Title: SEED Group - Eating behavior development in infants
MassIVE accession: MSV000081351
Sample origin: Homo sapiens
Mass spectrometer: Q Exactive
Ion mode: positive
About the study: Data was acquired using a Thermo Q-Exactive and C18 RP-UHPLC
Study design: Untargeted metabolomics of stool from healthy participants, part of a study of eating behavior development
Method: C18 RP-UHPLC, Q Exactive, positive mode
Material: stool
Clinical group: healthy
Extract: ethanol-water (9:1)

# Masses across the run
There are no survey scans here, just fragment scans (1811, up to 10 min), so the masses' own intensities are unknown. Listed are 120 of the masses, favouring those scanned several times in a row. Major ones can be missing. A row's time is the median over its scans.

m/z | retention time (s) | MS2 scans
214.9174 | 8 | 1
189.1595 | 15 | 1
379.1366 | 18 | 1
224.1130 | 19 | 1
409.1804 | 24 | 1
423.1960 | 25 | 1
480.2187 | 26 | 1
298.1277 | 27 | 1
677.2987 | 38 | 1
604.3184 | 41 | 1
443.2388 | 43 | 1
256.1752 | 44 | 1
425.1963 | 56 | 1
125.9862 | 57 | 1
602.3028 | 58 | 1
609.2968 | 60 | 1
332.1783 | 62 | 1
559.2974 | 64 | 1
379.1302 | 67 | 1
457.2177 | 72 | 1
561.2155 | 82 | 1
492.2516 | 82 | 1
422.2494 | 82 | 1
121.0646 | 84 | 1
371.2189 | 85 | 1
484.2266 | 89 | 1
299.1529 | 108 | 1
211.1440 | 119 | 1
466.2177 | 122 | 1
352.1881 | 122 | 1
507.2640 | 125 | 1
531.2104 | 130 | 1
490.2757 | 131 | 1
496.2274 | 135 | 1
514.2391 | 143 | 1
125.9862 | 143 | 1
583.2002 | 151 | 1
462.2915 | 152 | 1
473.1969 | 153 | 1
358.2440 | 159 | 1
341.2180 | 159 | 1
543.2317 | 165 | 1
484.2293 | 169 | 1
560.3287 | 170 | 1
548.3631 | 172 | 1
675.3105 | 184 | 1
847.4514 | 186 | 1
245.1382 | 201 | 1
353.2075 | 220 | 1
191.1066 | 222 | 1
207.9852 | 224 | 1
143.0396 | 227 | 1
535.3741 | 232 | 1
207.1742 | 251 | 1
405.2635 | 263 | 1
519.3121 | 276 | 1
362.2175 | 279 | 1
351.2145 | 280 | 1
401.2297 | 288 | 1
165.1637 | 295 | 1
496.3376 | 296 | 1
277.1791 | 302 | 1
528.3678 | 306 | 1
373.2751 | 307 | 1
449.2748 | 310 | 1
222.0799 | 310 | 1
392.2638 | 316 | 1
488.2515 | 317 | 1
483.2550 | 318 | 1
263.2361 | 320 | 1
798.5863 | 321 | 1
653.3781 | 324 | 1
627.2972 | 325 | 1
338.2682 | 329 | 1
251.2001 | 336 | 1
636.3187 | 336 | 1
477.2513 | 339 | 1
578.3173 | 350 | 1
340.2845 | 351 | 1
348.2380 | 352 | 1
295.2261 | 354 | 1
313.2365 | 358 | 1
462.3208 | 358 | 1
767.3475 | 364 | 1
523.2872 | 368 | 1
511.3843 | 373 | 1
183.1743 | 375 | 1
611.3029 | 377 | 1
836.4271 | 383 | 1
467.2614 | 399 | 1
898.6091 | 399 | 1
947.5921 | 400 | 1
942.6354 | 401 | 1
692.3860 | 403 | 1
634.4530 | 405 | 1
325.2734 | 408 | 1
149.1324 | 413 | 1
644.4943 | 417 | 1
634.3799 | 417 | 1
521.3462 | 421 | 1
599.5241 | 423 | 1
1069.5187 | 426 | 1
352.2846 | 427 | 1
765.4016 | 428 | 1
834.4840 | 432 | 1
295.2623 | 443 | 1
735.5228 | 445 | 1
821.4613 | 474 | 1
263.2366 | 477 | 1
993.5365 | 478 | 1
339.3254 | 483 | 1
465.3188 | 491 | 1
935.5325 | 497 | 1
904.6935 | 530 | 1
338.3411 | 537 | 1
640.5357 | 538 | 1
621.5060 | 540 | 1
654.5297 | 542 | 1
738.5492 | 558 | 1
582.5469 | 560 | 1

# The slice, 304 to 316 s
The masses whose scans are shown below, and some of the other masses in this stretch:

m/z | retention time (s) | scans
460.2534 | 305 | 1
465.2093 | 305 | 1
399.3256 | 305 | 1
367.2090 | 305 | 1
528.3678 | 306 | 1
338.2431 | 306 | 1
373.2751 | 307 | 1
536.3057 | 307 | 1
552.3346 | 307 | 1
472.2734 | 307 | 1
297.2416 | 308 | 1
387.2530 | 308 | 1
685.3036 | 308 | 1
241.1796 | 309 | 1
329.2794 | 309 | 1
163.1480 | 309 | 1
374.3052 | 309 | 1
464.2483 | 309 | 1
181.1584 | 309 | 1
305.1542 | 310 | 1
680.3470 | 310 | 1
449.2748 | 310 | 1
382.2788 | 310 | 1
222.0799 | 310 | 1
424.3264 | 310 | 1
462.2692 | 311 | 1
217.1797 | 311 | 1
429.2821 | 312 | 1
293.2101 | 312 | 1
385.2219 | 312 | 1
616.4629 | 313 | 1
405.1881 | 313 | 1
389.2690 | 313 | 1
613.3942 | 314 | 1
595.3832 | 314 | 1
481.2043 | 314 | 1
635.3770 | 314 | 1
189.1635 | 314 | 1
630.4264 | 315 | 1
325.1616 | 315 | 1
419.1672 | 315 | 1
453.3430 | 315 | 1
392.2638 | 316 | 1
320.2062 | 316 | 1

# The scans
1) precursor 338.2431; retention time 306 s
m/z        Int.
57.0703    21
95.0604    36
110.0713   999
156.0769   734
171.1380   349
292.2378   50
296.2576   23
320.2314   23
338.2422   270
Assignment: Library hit: CCCCCCCCCCCC(=O)NC(Cc1c[nH]cn1)C(=O)O; C18H31N3O3; [M+H]+. Alternative with the same formula: His-C12:0.
Annotated peaks: 338.2422 = C18H32N3O3+ (precursor); 292.2378 = C17H30N3O+ (CH2O2 lost); 156.0769 = C6H10N3O2+; 110.0713 = C5H8N3+; 95.0604 = C5H7N2+; 57.0703 = C4H9+

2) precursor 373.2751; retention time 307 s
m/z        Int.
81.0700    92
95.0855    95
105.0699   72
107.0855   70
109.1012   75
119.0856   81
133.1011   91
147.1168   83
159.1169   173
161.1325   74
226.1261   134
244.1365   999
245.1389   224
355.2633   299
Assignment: Ion formula probably C24H37O3+. This scan alone may not settle the call. Some main peaks are unassigned, so the spectrum may be mixed.

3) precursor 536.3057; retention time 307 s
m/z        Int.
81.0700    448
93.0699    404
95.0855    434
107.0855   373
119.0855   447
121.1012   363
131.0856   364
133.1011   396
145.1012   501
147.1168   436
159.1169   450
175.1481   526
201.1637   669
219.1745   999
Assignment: Likely formula C25H42O11 ([M+NH4]+, ion C25H46NO11+).
Annotated peaks: 219.1745 = C15H23O+; 201.1637 = C15H21+; 175.1481 = C13H19+; 159.1169 = C12H15+; 147.1168 = C11H15+; 145.1012 = C11H13+; 133.1011 = C10H13+; 131.0856 = C10H11+; 119.0855 = C9H11+; 107.0855 = C8H11+; 95.0855 = C7H11+; 93.0699 = C7H9+; 81.0700 = C6H9+

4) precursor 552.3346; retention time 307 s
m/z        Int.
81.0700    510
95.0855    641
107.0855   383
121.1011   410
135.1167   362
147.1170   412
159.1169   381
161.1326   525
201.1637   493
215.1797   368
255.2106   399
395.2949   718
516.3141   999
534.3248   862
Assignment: Composition C30H50NO6S+; not identified further. Likely class: Steroids and steroid derivatives.
Annotated peaks: 534.3248 = C30H48NO5S+ (H2O lost); 516.3141 = C30H46NO4S+ (2 H2O lost); 395.2949 = C27H39O2+; 255.2106 = C19H27+; 215.1797 = C16H23+; 201.1637 = C15H21+; 161.1326 = C12H17+; 159.1169 = C12H15+; 147.1170 = C11H15+; 135.1167 = C10H15+; 107.0855 = C8H11+; 95.0855 = C7H11+; 81.0700 = C6H9+

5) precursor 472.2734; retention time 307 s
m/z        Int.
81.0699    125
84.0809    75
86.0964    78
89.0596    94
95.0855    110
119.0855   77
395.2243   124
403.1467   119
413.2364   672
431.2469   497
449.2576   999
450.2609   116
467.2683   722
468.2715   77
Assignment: Small ions: 119.0855 C9H11+, 95.0855 C7H11+, 89.0596 C4H9O2+, 86.0964 C5H12N+, 84.0809 C5H10N+, 81.0699 C6H9+.

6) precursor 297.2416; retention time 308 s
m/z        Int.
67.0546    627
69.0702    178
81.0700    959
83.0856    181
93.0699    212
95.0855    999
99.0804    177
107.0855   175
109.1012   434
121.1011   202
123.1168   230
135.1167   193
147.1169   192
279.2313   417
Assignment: Tentatively the lipid FA 18:1;O2 (C18H34O4, [M+H-H2O]+).
Annotated peaks: 279.2313 = C18H31O2+ (H2O lost); 147.1169 = C11H15+; 135.1167 = C10H15+; 123.1168 = C9H15+; 109.1012 = C8H13+; 107.0855 = C8H11+; 99.0804 = C6H11O+; 95.0855 = C7H11+; 93.0699 = C7H9+; 83.0856 = C6H11+; 81.0700 = C6H9+; 69.0702 = C5H9+; 67.0546 = C5H7+

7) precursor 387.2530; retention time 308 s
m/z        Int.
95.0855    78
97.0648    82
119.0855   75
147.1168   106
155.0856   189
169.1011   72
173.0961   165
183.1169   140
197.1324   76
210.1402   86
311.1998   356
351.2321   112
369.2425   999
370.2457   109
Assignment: Composition C24H35O4+; not identified further.
Structure candidates, most likely first: 12alpha-hydroxy-3-oxochola-4,6-dien-24-oate, CC(CCC(=O)O)C1CCC2C3C=CC4=CC(=O)CCC4(C)C3CC(O)C12C as [M+H]+, p=0.30; 7alpha,12alpha-dihydroxy-3-oxochol-4-en-24-oate, CC(CCC(=O)O)C1CCC2C3C(O)CC4=CC(=O)CCC4(C)C3CC(O)C12C as [M+H-H2O]+, p=0.05; not listed, p=0.65
Annotated peaks: 369.2425 = C24H33O3+ (H2O lost); 351.2321 = C24H31O2+ (2 H2O lost); 311.1998 = C21H27O2+ (C3H8O2 lost); 197.1324 = C15H17+; 183.1169 = C14H15+; 173.0961 = C12H13O+; 169.1011 = C13H13+; 155.0856 = C12H11+; 147.1168 = C11H15+; 119.0855 = C9H11+; 97.0648 = C6H9O+; 95.0855 = C7H11+

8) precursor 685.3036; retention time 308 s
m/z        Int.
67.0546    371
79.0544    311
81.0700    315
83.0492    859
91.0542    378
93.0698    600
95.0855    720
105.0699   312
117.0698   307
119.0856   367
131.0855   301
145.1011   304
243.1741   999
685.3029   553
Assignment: Small ions: 145.1011 C11H13+, 131.0855 C10H11+, 119.0856 C9H11+, 117.0698 C9H9+, 105.0699 C8H9+, 95.0855 C7H11+, 93.0698 C7H9+, 91.0542 C7H7+, 83.0492 C5H7O+, 81.0700 C6H9+, 79.0544 C6H7+, 67.0546 C5H7+. Formula candidates: C28H49N2O17+ 0.17; C26H54O18P+ 0.11; C31H50NaO15+ 0.09.

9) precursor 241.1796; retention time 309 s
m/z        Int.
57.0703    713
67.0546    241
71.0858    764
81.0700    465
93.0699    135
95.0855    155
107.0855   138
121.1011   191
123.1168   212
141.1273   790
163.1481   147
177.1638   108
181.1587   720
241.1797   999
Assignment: Composition C14H25O3+; not identified further.
Structure candidates for C14H26O4 [M+H-H2O]+, most likely first: CCCCCCCCC(=O)CCC(O)CC(=O)O (in silico), p=0.09; 6-hydroxy-4-oxotetradecanoic acid, CCCCCCCCC(O)CC(=O)CCC(=O)O, p=0.04; not listed, p=0.87
Annotated peaks: 241.1797 = C14H25O3+ (precursor); 181.1587 = C12H21O+ (C2H4O2 lost); 177.1638 = C13H21+ (CH2O2 + H2O lost); 163.1481 = C12H19+ (C2H6O3 lost); 141.1273 = C9H17O+; 123.1168 = C9H15+; 107.0855 = C8H11+; 95.0855 = C7H11+; 93.0699 = C7H9+; 81.0700 = C6H9+; 71.0858 = C5H11+; 67.0546 = C5H7+; 57.0703 = C4H9+

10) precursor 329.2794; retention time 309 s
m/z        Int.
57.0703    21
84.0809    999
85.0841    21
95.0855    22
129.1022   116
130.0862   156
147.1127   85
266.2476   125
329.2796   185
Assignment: C18H36N2O3, seen as [M+H]+. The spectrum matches Lauroyl Lysine, CCCCCCCCCCCC(=O)NCCCCC(N)C(=O)O (MSI level 2). The spectrum does not separate it from Lys-C12:0. Class: Carboxylic acids and derivatives.
Annotated peaks: 329.2796 = C18H37N2O3+ (precursor); 266.2476 = C17H32NO+ (CH5NO2 lost); 147.1127 = C6H15N2O2+; 130.0862 = C6H12NO2+; 129.1022 = C6H13N2O+; 84.0809 = C5H10N+

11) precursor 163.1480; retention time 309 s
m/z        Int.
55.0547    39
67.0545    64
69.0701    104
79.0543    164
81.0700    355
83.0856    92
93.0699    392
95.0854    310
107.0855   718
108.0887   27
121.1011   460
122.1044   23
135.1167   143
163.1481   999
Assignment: Composition C12H19+; not identified further. Possibly formed in the source.
Annotated peaks: 163.1481 = C12H19+ (precursor); 135.1167 = C10H15+ (C2H4 lost); 107.0855 = C8H11+ (C4H8 lost); 95.0854 = C7H11+ (C5H8 lost); 93.0699 = C7H9+ (C5H10 lost); 83.0856 = C6H11+ (C6H8 lost); 81.0700 = C6H9+ (C6H10 lost); 79.0543 = C6H7+ (C6H12 lost); 69.0701 = C5H9+ (C7H10 lost); 67.0545 = C5H7+ (C7H12 lost); 55.0547 = C4H7+

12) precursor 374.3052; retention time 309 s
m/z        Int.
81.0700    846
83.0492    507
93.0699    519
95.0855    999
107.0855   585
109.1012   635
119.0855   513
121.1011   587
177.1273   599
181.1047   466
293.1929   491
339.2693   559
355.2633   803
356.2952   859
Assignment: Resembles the [M+H-H2O]+ spectrum of ChenoDeoxyCholic acid (CC(CCC(=O)O)C1CCC2C3C(O)CC4CC(O)CCC4(C)C3CCC12C, m/z 375.2894); the precursor differs by +HN -O. 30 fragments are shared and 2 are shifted. Ion formula C24H40NO2+. Treat the relationship as a lead only.
Annotated peaks: 356.2952 = C24H38NO+ (H2O lost); 339.2693 = C24H35O+ (H2O + NH3 lost); 177.1273 = C12H17O+; 119.0855 = C9H11+; 109.1012 = C8H13+; 107.0855 = C8H11+; 95.0855 = C7H11+; 93.0699 = C7H9+; 81.0700 = C6H9+

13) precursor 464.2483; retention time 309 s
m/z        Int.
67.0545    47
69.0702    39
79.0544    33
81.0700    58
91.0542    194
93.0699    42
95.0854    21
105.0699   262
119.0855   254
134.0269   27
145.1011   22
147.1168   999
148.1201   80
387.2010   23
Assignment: Likely formula C21H34O10 ([M+NH4]+, ion C21H38NO10+). Likely class: Carboxylic acids and derivatives.
Annotated peaks: 147.1168 = C11H15+; 119.0855 = C9H11+; 105.0699 = C8H9+; 93.0699 = C7H9+; 91.0542 = C7H7+; 81.0700 = C6H9+; 67.0545 = C5H7+

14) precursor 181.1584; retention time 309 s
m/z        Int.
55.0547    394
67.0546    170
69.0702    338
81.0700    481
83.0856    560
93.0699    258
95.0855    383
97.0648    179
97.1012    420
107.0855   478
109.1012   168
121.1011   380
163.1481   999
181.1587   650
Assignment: Composition C12H21O+; not identified further.
Annotated peaks: 181.1587 = C12H21O+ (precursor); 163.1481 = C12H19+ (H2O lost); 109.1012 = C8H13+ (C4H8O lost); 107.0855 = C8H11+ (C4H10O lost); 97.1012 = C7H13+ (C5H8O lost); 97.0648 = C6H9O+ (C6H12 lost); 95.0855 = C7H11+ (C5H10O lost); 93.0699 = C7H9+ (C5H12O lost); 83.0856 = C6H11+ (C6H10O lost); 81.0700 = C6H9+; 69.0702 = C5H9+; 67.0546 = C5H7+; 55.0547 = C4H7+

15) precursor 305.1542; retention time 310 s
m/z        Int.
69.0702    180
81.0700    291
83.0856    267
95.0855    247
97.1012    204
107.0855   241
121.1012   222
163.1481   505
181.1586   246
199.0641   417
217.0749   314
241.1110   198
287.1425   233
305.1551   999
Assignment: Small ions: 163.1481 C12H19+, 107.0855 C8H11+, 97.1012 C7H13+, 95.0855 C7H11+, 83.0856 C6H11+, 81.0700 C6H9+, 69.0702 C5H9+.

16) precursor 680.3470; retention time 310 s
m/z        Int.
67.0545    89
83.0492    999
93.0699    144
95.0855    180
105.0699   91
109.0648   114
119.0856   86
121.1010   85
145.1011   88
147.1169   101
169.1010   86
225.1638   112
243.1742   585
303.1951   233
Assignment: Formula candidates: C31H54NO15+ 0.56. The first would be C31H50O15 as [M+NH4]+. Under C31H54NO15+: assigned product ions: 303.1951 C19H27O3+, 243.1742 C17H23O+, 225.1638 C17H21+, 169.1010 C13H13+, 147.1169 C11H15+, 145.1011 C11H13+, 119.0856 C9H11+, 109.0648 C7H9O+, 105.0699 C8H9+, 95.0855 C7H11+, 93.0699 C7H9+, 83.0492 C5H7O+, 67.0545 C5H7+.

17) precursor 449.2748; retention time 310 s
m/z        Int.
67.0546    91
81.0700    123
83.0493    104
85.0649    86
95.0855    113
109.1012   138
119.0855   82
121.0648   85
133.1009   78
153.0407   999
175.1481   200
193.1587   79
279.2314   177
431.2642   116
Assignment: Ion formula probably C23H37N4O5+. This spectrum alone may not be enough to confirm it.
Annotated peaks: 431.2642 = C23H35N4O4+ (H2O lost); 279.2314 = C18H31O2+; 193.1587 = C13H21O+; 175.1481 = C13H19+; 153.0407 = C5H5N4O2+; 133.1009 = C10H13+; 121.0648 = C8H9O+; 119.0855 = C9H11+; 109.1012 = C8H13+; 95.0855 = C7H11+; 85.0649 = C5H9O+; 83.0493 = C5H7O+; 81.0700 = C6H9+; 67.0546 = C5H7+

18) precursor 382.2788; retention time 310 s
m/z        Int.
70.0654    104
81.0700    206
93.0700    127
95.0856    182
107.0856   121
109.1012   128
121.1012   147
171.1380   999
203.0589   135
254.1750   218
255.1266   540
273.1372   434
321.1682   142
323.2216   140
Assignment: Small ions: 171.1380 C10H19O2+, 109.1012 C8H13+, 107.0856 C8H11+, 95.0856 C7H11+, 93.0700 C7H9+, 81.0700 C6H9+, 70.0654 C4H8N+.

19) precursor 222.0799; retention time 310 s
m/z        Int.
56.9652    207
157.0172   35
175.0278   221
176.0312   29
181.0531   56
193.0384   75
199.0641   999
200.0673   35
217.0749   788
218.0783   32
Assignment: Reads as calcium adduct ion (CaC10H16NO2+).

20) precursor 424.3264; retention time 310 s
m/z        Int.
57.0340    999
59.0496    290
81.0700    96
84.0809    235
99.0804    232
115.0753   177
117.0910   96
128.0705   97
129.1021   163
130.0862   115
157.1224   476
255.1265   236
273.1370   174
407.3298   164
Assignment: Ion formula probably C21H46NO7+.
Annotated peaks: 157.1224 = C9H17O2+; 117.0910 = C6H13O2+; 115.0753 = C6H11O2+; 99.0804 = C6H11O+; 81.0700 = C6H9+; 59.0496 = C3H7O+; 57.0340 = C3H5O+

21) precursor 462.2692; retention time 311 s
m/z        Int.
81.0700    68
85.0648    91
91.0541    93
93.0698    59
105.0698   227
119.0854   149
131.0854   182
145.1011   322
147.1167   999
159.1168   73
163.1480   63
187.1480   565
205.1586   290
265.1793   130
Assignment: Likely formula C22H36O9 ([M+NH4]+, ion C22H40NO9+). Likely class: Carboxylic acids and derivatives.
Annotated peaks: 265.1793 = C16H25O3+; 205.1586 = C14H21O+; 187.1480 = C14H19+; 163.1480 = C12H19+; 159.1168 = C12H15+; 147.1167 = C11H15+; 145.1011 = C11H13+; 131.0854 = C10H11+; 119.0854 = C9H11+; 105.0698 = C8H9+; 93.0698 = C7H9+; 91.0541 = C7H7+; 85.0648 = C5H9O+; 81.0700 = C6H9+

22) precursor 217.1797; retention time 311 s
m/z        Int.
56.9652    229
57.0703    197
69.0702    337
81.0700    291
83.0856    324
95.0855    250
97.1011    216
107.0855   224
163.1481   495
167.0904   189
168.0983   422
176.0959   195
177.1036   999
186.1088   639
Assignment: Likely formula C12H24O3 ([M+H]+, ion C12H25O3+).

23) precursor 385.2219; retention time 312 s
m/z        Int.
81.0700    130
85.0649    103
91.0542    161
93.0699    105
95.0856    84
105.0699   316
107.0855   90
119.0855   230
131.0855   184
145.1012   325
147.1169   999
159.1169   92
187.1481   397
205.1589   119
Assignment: Likely formula C20H32O7 ([M+H]+, ion C20H33O7+).
Annotated peaks: 205.1589 = C14H21O+; 187.1481 = C14H19+; 159.1169 = C12H15+; 147.1169 = C11H15+; 145.1012 = C11H13+; 131.0855 = C10H11+; 119.0855 = C9H11+; 107.0855 = C8H11+; 105.0699 = C8H9+; 95.0856 = C7H11+; 93.0699 = C7H9+; 91.0542 = C7H7+; 85.0649 = C5H9O+; 81.0700 = C6H9+

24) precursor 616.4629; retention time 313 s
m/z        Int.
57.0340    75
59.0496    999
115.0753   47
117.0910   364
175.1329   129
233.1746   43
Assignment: [M+NH4]+ of C30H62O11, probably PPG (10), CC(O)COC(C)COC(C)COC(C)COC(C)COC(C)COC(C)COC(C)COC(C)COC(C)CO.
Structure candidates for C30H62O11 [M+NH4]+, most likely first: PPG (10), CC(O)COC(C)COC(C)COC(C)COC(C)COC(C)COC(C)COC(C)COC(C)COC(C)CO, p=0.81; CC(O)COC(C)COC(C)COC(C)COC(C)COCC(C)OCC(C)OCC(C)OCC(C)OCC(C)O, p=0.06; not listed, p=0.13
Annotated peaks: 233.1746 = C12H25O4+; 175.1329 = C9H19O3+; 117.0910 = C6H13O2+; 115.0753 = C6H11O2+; 59.0496 = C3H7O+; 57.0340 = C3H5O+

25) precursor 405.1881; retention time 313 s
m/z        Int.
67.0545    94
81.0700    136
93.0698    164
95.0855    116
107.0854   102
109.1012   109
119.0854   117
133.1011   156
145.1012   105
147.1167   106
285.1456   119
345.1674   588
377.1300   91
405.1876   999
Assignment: Likely formula C20H30O7 ([M+Na]+, ion C20H30NaO7+).
Structure candidates for C20H30O7 [M+Na]+, most likely first: C=CCCCC(OC(C)=O)C1OCC(C(=C)C)C(OC(C)=O)C1OC(C)=O, p=0.10; not listed, p=0.90
Annotated peaks: 405.1876 = C20H30NaO7+ (precursor); 345.1674 = C18H26NaO5+ (C2H4O2 lost); 285.1456 = C16H22NaO3+; 147.1167 = C11H15+; 145.1012 = C11H13+; 133.1011 = C10H13+; 119.0854 = C9H11+; 109.1012 = C8H13+; 107.0854 = C8H11+; 95.0855 = C7H11+; 93.0698 = C7H9+; 81.0700 = C6H9+; 67.0545 = C5H7+

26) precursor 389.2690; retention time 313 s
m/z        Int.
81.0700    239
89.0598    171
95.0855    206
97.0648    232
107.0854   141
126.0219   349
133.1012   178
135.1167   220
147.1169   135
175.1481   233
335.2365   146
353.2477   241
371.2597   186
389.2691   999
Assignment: Composition C24H37O4+; not identified further. Likely class: Steroids and steroid derivatives.
Annotated peaks: 389.2691 = C24H37O4+ (precursor); 371.2597 = C24H35O3+ (H2O lost); 353.2477 = C24H33O2+ (2 H2O lost); 335.2365 = C24H31O+ (3 H2O lost); 175.1481 = C13H19+; 147.1169 = C11H15+; 135.1167 = C10H15+; 133.1012 = C10H13+; 107.0854 = C8H11+; 97.0648 = C6H9O+; 95.0855 = C7H11+; 81.0700 = C6H9+

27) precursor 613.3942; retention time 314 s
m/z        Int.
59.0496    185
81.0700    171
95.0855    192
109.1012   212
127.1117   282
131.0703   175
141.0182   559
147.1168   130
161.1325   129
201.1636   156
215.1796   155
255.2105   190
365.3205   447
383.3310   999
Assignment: Likely formula C33H56O10 ([M+H]+, ion C33H57O10+). Likely class: Steroids and steroid derivatives.
Annotated peaks: 383.3310 = C27H43O+; 255.2105 = C19H27+; 215.1796 = C16H23+; 201.1636 = C15H21+; 161.1325 = C12H17+; 147.1168 = C11H15+; 141.0182 = C6H5O4+; 131.0703 = C6H11O3+; 127.1117 = C8H15O+; 109.1012 = C8H13+; 95.0855 = C7H11+; 81.0700 = C6H9+; 59.0496 = C3H7O+

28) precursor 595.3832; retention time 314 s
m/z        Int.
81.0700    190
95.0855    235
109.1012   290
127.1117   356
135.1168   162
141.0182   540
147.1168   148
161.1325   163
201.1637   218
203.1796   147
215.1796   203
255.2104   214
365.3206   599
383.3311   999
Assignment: Elutes with scan 27, and together they fit one molecule, C33H56O10, as [M+H]+ there and [M+H-H2O]+ here. That would make the ion C33H55O9+.
Annotated peaks: 383.3311 = C27H43O+; 365.3206 = C27H41+; 255.2104 = C19H27+; 215.1796 = C16H23+; 203.1796 = C15H23+; 201.1637 = C15H21+; 161.1325 = C12H17+; 147.1168 = C11H15+; 141.0182 = C6H5O4+; 135.1168 = C10H15+; 127.1117 = C8H15O+; 109.1012 = C8H13+; 95.0855 = C7H11+; 81.0700 = C6H9+

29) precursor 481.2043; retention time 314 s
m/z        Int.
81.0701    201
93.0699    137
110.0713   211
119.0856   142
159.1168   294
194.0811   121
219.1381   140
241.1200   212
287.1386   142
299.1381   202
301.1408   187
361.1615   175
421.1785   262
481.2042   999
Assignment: Likely formula C22H34O10 ([M+Na]+, ion C22H34NaO10+). This scan alone may not settle the call.
Annotated peaks: 481.2042 = C22H34NaO10+ (precursor); 361.1615 = C18H26NaO6+; 301.1408 = C16H22NaO4+; 241.1200 = C14H18NaO2+; 219.1381 = C14H19O2+; 159.1168 = C12H15+; 119.0856 = C9H11+; 93.0699 = C7H9+; 81.0701 = C6H9+

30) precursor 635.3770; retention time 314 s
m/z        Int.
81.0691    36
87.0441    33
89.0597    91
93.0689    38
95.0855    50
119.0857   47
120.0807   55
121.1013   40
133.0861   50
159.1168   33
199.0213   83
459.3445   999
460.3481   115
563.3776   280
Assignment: Appears at about the same time as scan 27, and the two masses fit one molecule, C33H56O10, as [M+H]+ there and [M+Na]+ here. So this ion is probably C33H56NaO10+.
Annotated peaks: 459.3445 = C27H48NaO4+; 199.0213 = C6H8NaO6+; 133.0861 = C6H13O3+; 119.0857 = C9H11+; 95.0855 = C7H11+; 89.0597 = C4H9O2+

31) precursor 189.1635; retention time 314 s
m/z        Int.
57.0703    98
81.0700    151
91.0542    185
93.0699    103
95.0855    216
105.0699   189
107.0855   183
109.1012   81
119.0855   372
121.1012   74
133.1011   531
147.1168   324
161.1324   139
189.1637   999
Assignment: Composition C14H21+; not identified further.
Annotated peaks: 189.1637 = C14H21+ (precursor); 161.1324 = C12H17+ (C2H4 lost); 147.1168 = C11H15+ (C3H6 lost); 133.1011 = C10H13+ (C4H8 lost); 119.0855 = C9H11+ (C5H10 lost); 109.1012 = C8H13+ (C6H8 lost); 107.0855 = C8H11+ (C6H10 lost); 105.0699 = C8H9+ (C6H12 lost); 95.0855 = C7H11+ (C7H10 lost); 93.0699 = C7H9+ (C7H12 lost); 91.0542 = C7H7+ (C7H14 lost); 81.0700 = C6H9+; 57.0703 = C4H9+

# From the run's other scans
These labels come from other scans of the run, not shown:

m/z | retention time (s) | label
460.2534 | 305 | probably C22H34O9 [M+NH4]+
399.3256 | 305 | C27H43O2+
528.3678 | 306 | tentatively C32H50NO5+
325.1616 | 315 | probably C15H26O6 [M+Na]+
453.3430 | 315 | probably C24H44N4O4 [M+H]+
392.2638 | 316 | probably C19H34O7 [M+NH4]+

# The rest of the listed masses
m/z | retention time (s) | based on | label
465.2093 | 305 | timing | probably [M+Na]+ of the molecule that gives 460.2534 (C22H34O9)
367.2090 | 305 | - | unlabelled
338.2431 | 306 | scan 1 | putatively CCCCCCCCCCCC(=O)NC(Cc1c[nH]cn1)C(=O)O or an isomer, C18H31N3O3 [M+H]+
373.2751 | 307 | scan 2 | tentatively C24H37O3+ (the spectrum may be mixed)
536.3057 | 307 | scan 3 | probably C25H42O11 [M+NH4]+
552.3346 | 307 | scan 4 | C30H50NO6S+
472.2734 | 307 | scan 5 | unlabelled
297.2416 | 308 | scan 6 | tentatively FA 18:1;O2, C18H34O4 [M+H-H2O]+
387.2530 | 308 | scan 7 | C24H35O4+
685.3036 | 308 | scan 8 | unlabelled
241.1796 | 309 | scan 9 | C14H25O3+
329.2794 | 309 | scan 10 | putatively Lauroyl Lysine or an isomer, C18H36N2O3 [M+H]+
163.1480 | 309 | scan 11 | C12H19+
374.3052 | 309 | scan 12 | C24H40NO2+
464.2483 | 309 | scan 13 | probably C21H34O10 [M+NH4]+
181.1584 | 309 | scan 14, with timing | probably [M+H-2H2O]+ of the molecule that gives 217.1797 (C12H24O3)
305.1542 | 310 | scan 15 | unlabelled
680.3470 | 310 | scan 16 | unlabelled
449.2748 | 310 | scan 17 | tentatively C23H37N4O5+
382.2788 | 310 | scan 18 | unlabelled
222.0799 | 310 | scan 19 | probably a calcium adduct ion
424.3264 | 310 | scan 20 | tentatively C21H46NO7+
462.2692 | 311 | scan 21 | probably C22H36O9 [M+NH4]+
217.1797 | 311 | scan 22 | probably C12H24O3 [M+H]+
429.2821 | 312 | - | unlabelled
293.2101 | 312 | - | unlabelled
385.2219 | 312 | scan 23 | probably C20H32O7 [M+H]+
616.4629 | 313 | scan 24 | likely PPG (10), C30H62O11 [M+NH4]+, usually a lab contaminant
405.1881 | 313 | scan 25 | probably C20H30O7 [M+Na]+
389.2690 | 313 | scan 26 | C24H37O4+
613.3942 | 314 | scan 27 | probably C33H56O10 [M+H]+
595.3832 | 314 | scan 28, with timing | probably [M+H-H2O]+ of the molecule that gives 613.3942 (C33H56O10)
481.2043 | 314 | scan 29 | probably C22H34O10 [M+Na]+
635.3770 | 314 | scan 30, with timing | probably [M+Na]+ of the molecule that gives 613.3942 (C33H56O10)
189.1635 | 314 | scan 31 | C14H21+
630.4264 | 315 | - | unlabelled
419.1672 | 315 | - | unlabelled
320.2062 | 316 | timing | probably [M+NH4]+ of the molecule that gives 325.1616 (C15H26O6)

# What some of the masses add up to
- At 305 s, 2 masses probably come from one molecule, C22H34O9: 460.2534 [M+NH4]+ and 465.2093 [M+Na]+.
- At 311 s, 2 masses probably come from one molecule, C12H24O3: 217.1797 [M+H]+ and 181.1584 [M+H-2H2O]+.
- At 314 s, 3 masses probably come from one molecule, C33H56O10: 613.3942 [M+H]+, 635.3770 [M+Na]+ and 595.3832 [M+H-H2O]+.
- At 315 s, 2 masses probably come from one molecule, C15H26O6: 325.1616 [M+Na]+ and 320.2062 [M+NH4]+.